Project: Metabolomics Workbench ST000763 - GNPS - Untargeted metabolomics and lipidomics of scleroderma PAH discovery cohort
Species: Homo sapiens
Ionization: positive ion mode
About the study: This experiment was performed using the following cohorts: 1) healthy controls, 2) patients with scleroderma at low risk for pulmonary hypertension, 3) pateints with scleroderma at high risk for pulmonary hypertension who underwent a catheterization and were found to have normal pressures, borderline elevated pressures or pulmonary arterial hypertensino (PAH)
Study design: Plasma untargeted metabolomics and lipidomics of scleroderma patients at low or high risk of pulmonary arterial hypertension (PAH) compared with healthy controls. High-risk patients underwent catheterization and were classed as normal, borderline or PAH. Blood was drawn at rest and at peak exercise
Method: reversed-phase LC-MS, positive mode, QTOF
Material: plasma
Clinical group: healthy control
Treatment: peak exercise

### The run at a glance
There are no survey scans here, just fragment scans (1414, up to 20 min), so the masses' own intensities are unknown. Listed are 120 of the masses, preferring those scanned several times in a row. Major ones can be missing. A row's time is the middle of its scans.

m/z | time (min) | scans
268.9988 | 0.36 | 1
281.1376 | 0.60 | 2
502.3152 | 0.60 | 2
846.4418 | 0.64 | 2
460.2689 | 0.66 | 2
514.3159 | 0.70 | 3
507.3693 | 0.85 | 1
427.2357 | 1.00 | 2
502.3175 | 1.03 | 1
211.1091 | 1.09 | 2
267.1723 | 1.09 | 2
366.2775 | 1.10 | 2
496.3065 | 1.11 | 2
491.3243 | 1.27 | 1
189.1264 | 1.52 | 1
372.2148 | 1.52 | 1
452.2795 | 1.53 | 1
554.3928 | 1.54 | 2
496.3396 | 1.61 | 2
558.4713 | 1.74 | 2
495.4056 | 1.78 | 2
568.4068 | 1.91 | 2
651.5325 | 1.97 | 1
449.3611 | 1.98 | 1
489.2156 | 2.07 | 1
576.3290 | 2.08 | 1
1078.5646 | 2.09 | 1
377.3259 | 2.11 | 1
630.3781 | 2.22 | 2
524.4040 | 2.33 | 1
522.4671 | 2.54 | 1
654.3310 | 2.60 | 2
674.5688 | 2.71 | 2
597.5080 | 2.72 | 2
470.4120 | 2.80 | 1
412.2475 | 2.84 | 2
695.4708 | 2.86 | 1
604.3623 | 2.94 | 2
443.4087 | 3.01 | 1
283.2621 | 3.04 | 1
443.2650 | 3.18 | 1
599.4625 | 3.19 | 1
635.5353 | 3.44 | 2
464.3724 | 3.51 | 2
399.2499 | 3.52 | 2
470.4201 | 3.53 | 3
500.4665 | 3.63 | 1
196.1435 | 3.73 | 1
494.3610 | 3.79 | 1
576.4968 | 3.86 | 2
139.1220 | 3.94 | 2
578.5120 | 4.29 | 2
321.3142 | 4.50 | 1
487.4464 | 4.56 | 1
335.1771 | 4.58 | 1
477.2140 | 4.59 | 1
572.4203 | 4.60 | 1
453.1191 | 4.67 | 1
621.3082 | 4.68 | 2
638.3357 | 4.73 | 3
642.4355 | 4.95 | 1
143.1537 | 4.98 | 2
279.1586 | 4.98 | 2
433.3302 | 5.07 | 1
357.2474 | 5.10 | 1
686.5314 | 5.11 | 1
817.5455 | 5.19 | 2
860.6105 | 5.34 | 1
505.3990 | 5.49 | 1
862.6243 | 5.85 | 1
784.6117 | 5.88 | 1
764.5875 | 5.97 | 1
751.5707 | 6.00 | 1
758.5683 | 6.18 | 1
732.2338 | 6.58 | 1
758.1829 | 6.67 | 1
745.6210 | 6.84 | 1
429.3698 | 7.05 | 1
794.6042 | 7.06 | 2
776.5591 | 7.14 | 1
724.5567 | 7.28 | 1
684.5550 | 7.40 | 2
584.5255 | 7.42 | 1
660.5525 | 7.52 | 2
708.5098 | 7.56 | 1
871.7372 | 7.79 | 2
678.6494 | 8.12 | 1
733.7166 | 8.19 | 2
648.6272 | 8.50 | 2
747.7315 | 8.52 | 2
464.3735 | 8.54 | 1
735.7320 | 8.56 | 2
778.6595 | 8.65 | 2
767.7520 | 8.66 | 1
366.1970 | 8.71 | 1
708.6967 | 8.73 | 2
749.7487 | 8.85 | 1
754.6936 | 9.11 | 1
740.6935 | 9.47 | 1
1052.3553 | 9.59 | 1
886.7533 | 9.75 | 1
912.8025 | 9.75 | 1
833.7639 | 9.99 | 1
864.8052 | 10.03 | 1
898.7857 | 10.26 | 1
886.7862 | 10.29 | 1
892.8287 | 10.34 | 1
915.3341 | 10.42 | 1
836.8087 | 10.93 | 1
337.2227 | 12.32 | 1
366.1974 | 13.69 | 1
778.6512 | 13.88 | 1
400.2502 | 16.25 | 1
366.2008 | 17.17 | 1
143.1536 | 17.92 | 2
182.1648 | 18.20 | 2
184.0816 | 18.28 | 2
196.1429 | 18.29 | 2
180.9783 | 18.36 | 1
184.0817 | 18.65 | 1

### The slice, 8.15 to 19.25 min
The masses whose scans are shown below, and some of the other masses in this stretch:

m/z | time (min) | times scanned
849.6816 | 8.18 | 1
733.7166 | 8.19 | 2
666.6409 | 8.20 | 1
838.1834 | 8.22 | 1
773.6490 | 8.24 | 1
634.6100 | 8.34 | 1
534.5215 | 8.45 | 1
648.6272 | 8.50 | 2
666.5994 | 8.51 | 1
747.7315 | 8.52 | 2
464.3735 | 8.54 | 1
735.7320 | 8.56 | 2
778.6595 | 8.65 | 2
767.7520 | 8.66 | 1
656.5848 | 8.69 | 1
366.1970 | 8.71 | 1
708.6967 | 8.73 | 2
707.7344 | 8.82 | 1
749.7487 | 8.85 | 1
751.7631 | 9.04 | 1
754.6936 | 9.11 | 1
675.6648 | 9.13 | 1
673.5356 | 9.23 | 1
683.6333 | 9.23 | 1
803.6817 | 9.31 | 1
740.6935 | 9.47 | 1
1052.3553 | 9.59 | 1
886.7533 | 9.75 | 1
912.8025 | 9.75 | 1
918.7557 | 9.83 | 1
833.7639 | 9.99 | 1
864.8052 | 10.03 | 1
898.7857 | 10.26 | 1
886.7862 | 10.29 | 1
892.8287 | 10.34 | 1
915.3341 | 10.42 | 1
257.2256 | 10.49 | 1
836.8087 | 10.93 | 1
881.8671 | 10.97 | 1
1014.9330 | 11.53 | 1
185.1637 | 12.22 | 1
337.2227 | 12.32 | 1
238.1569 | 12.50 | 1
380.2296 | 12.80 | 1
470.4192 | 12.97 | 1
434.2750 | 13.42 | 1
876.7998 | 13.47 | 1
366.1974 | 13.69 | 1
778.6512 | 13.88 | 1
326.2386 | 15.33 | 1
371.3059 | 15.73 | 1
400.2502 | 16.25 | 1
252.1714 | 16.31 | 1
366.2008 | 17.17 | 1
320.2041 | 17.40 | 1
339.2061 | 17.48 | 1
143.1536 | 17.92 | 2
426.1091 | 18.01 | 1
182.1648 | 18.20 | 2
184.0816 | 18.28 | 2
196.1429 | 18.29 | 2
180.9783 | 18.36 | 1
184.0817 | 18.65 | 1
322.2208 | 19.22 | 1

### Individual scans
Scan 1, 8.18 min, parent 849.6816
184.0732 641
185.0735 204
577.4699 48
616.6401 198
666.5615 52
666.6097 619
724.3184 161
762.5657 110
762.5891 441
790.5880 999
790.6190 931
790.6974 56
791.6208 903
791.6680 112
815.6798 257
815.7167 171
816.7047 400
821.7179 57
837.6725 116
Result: Tentative composition C48H95N2NaO6P+. Confidence 0.72.
Peak formulas, by exact mass: m/z 791.6680 C47H93NaO5P+ (loss of CH2N2O)

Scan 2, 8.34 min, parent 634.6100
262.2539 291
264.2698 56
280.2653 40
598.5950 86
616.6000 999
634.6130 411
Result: Composition C41H80NO3+; not identified further. Confidence 1.00.
Peak formulas, by exact mass: m/z 634.6130 C41H80NO3+ precursor; m/z 616.6000 C41H78NO2+ (loss of H2O); m/z 598.5950 C41H76NO+ (loss of 2 H2O); m/z 280.2653 C18H34NO+; m/z 264.2698 C18H34N+; m/z 262.2539 C18H32N+

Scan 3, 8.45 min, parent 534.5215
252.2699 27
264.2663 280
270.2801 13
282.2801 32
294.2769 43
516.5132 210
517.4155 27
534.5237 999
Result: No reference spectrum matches. Ranked ion formulas (unconfirmed): C33H69NNaO2+ 0.09. Losses from the precursor: H2O to 516.5132.

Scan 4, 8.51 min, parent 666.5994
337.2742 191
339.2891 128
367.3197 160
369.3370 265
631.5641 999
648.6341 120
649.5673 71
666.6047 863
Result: DG 38:2, C41H76O5, [M+NH4]+; diacylglycerol by its class-specific fragments.
Peak formulas, by exact mass: m/z 666.6047 C41H80NO5+ precursor; m/z 631.5641 C41H75O4+ (loss of H2O + NH3); m/z 369.3370 C23H45O3+; m/z 367.3197 C23H43O3+; m/z 339.2891 C21H39O3+; m/z 337.2742 C21H37O3+

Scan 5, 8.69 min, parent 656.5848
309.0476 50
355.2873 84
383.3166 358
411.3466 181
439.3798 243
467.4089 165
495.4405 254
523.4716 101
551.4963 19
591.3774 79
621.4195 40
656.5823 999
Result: Composition C39H78NO6+; not identified further. Confidence 1.00. Class: Glycerolipids.
Peak formulas, by exact mass: m/z 656.5823 C39H78NO6+ precursor; m/z 523.4716 C33H63O4+; m/z 495.4405 C31H59O4+; m/z 467.4089 C29H55O4+; m/z 439.3798 C27H51O4+; m/z 411.3466 C25H47O4+; m/z 383.3166 C23H43O4+

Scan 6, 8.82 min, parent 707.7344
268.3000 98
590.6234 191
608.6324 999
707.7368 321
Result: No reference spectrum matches. Ranked ion formulas (unconfirmed): C46H95N2O2+ 0.17.

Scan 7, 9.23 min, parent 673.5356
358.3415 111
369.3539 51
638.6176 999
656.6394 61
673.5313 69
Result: Reads as inorganic or metal-containing ion. Confidence 0.80.

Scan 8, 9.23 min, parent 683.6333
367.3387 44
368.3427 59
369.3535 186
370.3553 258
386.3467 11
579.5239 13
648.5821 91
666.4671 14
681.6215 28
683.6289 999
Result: Tentative composition C44H84NaO3+. This ion alone may not settle the call. Confidence 0.61.
Peak formulas, by exact mass: m/z 683.6289 C44H84NaO3+ precursor; m/z 369.3535 C27H45+; m/z 367.3387 C27H43+

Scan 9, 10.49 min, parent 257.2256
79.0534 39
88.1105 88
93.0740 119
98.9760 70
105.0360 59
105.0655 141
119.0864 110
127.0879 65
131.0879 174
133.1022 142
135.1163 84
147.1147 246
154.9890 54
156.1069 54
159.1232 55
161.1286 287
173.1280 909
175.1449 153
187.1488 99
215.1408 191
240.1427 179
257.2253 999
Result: Tentative composition C19H29+. This scan alone may not settle the call. Some main peaks are unassigned, so the spectrum may be mixed.

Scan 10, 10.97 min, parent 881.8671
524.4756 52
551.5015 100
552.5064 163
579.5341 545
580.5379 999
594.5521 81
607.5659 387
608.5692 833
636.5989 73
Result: Tentative composition C55H113N2O5+. This ion alone may not settle the call.

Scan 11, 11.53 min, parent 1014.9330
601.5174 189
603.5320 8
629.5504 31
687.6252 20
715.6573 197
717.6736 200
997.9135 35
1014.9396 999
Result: Tentative composition C65H124NO6+.
Peak formulas, by exact mass: m/z 1014.9396 C65H124NO6+ precursor; m/z 997.9135 C65H121O6+ (loss of NH3); m/z 717.6736 C47H89O4+; m/z 715.6573 C47H87O4+; m/z 687.6252 C45H83O4+; m/z 629.5504 C41H73O4+; m/z 603.5320 C39H71O4+; m/z 601.5174 C39H69O4+

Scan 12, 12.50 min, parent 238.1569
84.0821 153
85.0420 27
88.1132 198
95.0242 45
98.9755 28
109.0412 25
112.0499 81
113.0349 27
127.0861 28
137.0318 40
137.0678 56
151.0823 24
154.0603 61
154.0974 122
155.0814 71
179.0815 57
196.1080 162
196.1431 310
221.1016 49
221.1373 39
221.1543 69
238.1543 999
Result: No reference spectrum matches. No formula scored well. Low-mass fragments fit 95.0242 C4H3N2O+, 88.1132 C5H14N+, 84.0821 C5H10N+. Commonly read as 84.0821 (lysine or pipecolate immonium), though other structures fit.

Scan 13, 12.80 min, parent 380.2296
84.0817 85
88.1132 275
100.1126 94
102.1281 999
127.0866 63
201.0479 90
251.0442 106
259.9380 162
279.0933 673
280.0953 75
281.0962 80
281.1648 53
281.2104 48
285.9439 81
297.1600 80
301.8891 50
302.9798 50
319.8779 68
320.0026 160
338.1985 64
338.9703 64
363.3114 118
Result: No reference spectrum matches. No formula scored well. Low-mass fragments fit 102.1281 C6H16N+, 100.1126 C6H14N+, 88.1132 C5H14N+, 84.0817 C5H10N+.

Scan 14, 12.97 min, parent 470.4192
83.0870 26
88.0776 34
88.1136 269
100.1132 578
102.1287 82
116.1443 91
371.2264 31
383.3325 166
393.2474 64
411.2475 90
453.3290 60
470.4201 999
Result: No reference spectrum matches. No formula scored well. Low-mass fragments fit 116.1443 C7H18N+, 102.1287 C6H16N+, 100.1132 C6H14N+.

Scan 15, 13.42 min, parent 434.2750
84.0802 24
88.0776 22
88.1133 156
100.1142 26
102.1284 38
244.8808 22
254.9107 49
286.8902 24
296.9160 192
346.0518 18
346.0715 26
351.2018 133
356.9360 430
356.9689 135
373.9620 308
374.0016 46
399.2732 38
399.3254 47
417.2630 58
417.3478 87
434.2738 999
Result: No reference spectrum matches. No formula scored well. Low-mass fragments fit 102.1284 C6H16N+, 88.1133 C5H14N+, 84.0802 C5H10N+.

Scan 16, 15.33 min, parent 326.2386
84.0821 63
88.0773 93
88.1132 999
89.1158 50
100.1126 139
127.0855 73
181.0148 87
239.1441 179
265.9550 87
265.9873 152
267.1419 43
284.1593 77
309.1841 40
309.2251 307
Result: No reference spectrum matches. No formula scored well. Low-mass fragments fit 100.1126 C6H14N+, 88.1132 C5H14N+.

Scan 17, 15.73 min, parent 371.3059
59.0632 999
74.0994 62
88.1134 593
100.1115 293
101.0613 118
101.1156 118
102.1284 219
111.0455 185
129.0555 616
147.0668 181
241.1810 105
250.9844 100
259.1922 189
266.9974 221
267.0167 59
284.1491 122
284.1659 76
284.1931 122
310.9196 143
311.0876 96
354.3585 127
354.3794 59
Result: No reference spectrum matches. No formula scored well. Low-mass fragments fit 129.0555 C6H9O3+, 102.1284 C6H16N+, 100.1115 C6H14N+.

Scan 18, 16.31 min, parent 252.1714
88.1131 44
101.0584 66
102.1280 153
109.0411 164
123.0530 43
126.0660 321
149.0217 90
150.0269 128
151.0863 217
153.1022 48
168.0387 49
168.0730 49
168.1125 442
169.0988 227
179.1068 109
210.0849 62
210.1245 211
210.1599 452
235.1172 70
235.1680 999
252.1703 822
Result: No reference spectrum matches. No formula scored well. Losses from the precursor: C3H6 to 210.1245. Low-mass fragments fit 102.1280 C6H16N+.

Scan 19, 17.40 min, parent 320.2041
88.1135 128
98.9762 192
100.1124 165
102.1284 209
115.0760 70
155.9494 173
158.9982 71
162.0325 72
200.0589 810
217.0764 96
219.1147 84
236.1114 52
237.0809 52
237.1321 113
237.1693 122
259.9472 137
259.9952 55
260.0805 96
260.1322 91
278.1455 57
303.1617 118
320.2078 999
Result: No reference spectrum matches. No formula scored well. Low-mass fragments fit 102.1284 C6H16N+, 100.1124 C6H14N+.

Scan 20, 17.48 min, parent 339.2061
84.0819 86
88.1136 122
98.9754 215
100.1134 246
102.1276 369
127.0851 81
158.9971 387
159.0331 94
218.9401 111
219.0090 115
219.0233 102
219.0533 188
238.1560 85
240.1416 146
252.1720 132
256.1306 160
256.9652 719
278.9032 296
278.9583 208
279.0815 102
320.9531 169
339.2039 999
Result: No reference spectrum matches. No formula scored well. Low-mass fragments fit 102.1276 C6H16N+, 100.1134 C6H14N+, 84.0819 C5H10N+.

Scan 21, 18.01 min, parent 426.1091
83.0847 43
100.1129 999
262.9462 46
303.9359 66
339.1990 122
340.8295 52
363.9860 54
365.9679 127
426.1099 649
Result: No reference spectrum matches. Ranked ion formulas (unconfirmed): C22H21NO6P+ 0.11. Low-mass fragments fit 100.1129 C6H14N+.

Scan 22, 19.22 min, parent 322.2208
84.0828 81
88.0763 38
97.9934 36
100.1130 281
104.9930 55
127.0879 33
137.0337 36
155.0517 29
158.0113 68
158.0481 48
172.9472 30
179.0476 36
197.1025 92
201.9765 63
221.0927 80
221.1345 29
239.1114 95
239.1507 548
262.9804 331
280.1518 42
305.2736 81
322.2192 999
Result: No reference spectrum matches. No formula scored well. Low-mass fragments fit 127.0879 C6H11N2O+, 100.1130 C6H14N+, 88.0763 C4H10NO+.

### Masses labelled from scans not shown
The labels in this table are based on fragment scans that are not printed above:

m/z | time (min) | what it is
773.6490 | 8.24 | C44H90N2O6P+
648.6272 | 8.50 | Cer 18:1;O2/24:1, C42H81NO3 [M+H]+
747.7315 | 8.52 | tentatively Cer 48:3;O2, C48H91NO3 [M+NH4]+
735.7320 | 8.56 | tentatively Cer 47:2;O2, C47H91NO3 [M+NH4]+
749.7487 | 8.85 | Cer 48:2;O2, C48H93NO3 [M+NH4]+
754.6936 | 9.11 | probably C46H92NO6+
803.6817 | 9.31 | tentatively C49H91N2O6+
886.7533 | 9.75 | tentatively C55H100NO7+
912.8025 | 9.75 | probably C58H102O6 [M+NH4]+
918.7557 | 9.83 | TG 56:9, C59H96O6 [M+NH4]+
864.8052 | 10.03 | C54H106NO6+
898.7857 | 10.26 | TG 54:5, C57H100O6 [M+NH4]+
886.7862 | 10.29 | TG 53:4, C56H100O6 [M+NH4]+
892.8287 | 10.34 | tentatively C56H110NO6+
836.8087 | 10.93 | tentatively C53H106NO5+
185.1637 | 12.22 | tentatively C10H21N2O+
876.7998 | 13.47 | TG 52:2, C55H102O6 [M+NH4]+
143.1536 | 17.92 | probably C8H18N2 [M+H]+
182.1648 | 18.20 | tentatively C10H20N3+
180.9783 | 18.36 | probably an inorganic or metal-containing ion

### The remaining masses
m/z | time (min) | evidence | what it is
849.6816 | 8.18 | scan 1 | tentatively C48H95N2NaO6P+
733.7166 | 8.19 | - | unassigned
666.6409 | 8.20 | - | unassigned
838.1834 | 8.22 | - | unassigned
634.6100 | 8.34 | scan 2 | C41H80NO3+
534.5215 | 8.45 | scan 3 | unassigned
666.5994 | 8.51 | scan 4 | DG 38:2, C41H76O5 [M+NH4]+
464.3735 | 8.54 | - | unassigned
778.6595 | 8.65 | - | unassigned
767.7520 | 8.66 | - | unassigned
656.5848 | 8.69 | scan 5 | C39H78NO6+
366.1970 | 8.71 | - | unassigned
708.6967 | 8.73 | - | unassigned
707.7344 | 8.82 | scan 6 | unassigned
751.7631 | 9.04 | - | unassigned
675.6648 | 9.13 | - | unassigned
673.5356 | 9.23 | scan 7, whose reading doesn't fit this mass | unassigned
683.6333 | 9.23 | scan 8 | tentatively C44H84NaO3+
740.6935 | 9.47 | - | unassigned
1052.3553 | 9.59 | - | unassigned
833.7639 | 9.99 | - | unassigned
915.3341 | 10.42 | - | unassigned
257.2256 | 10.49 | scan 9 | tentatively C19H29+ (the spectrum may be mixed)
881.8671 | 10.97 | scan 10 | tentatively C55H113N2O5+
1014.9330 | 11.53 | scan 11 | tentatively C65H124NO6+
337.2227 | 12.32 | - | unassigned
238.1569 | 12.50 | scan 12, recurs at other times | unassigned (perhaps background, or a peak's tail)
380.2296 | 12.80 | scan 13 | unassigned
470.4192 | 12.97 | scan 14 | unassigned
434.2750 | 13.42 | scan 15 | unassigned
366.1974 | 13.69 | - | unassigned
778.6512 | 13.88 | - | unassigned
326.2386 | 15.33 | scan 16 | unassigned
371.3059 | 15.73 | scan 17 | unassigned
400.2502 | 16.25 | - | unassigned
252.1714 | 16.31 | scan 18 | unassigned
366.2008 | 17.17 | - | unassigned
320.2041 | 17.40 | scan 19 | unassigned
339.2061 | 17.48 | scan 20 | unassigned
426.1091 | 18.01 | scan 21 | unassigned
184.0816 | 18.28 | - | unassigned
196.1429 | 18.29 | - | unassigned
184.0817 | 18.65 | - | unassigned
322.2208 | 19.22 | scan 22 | unassigned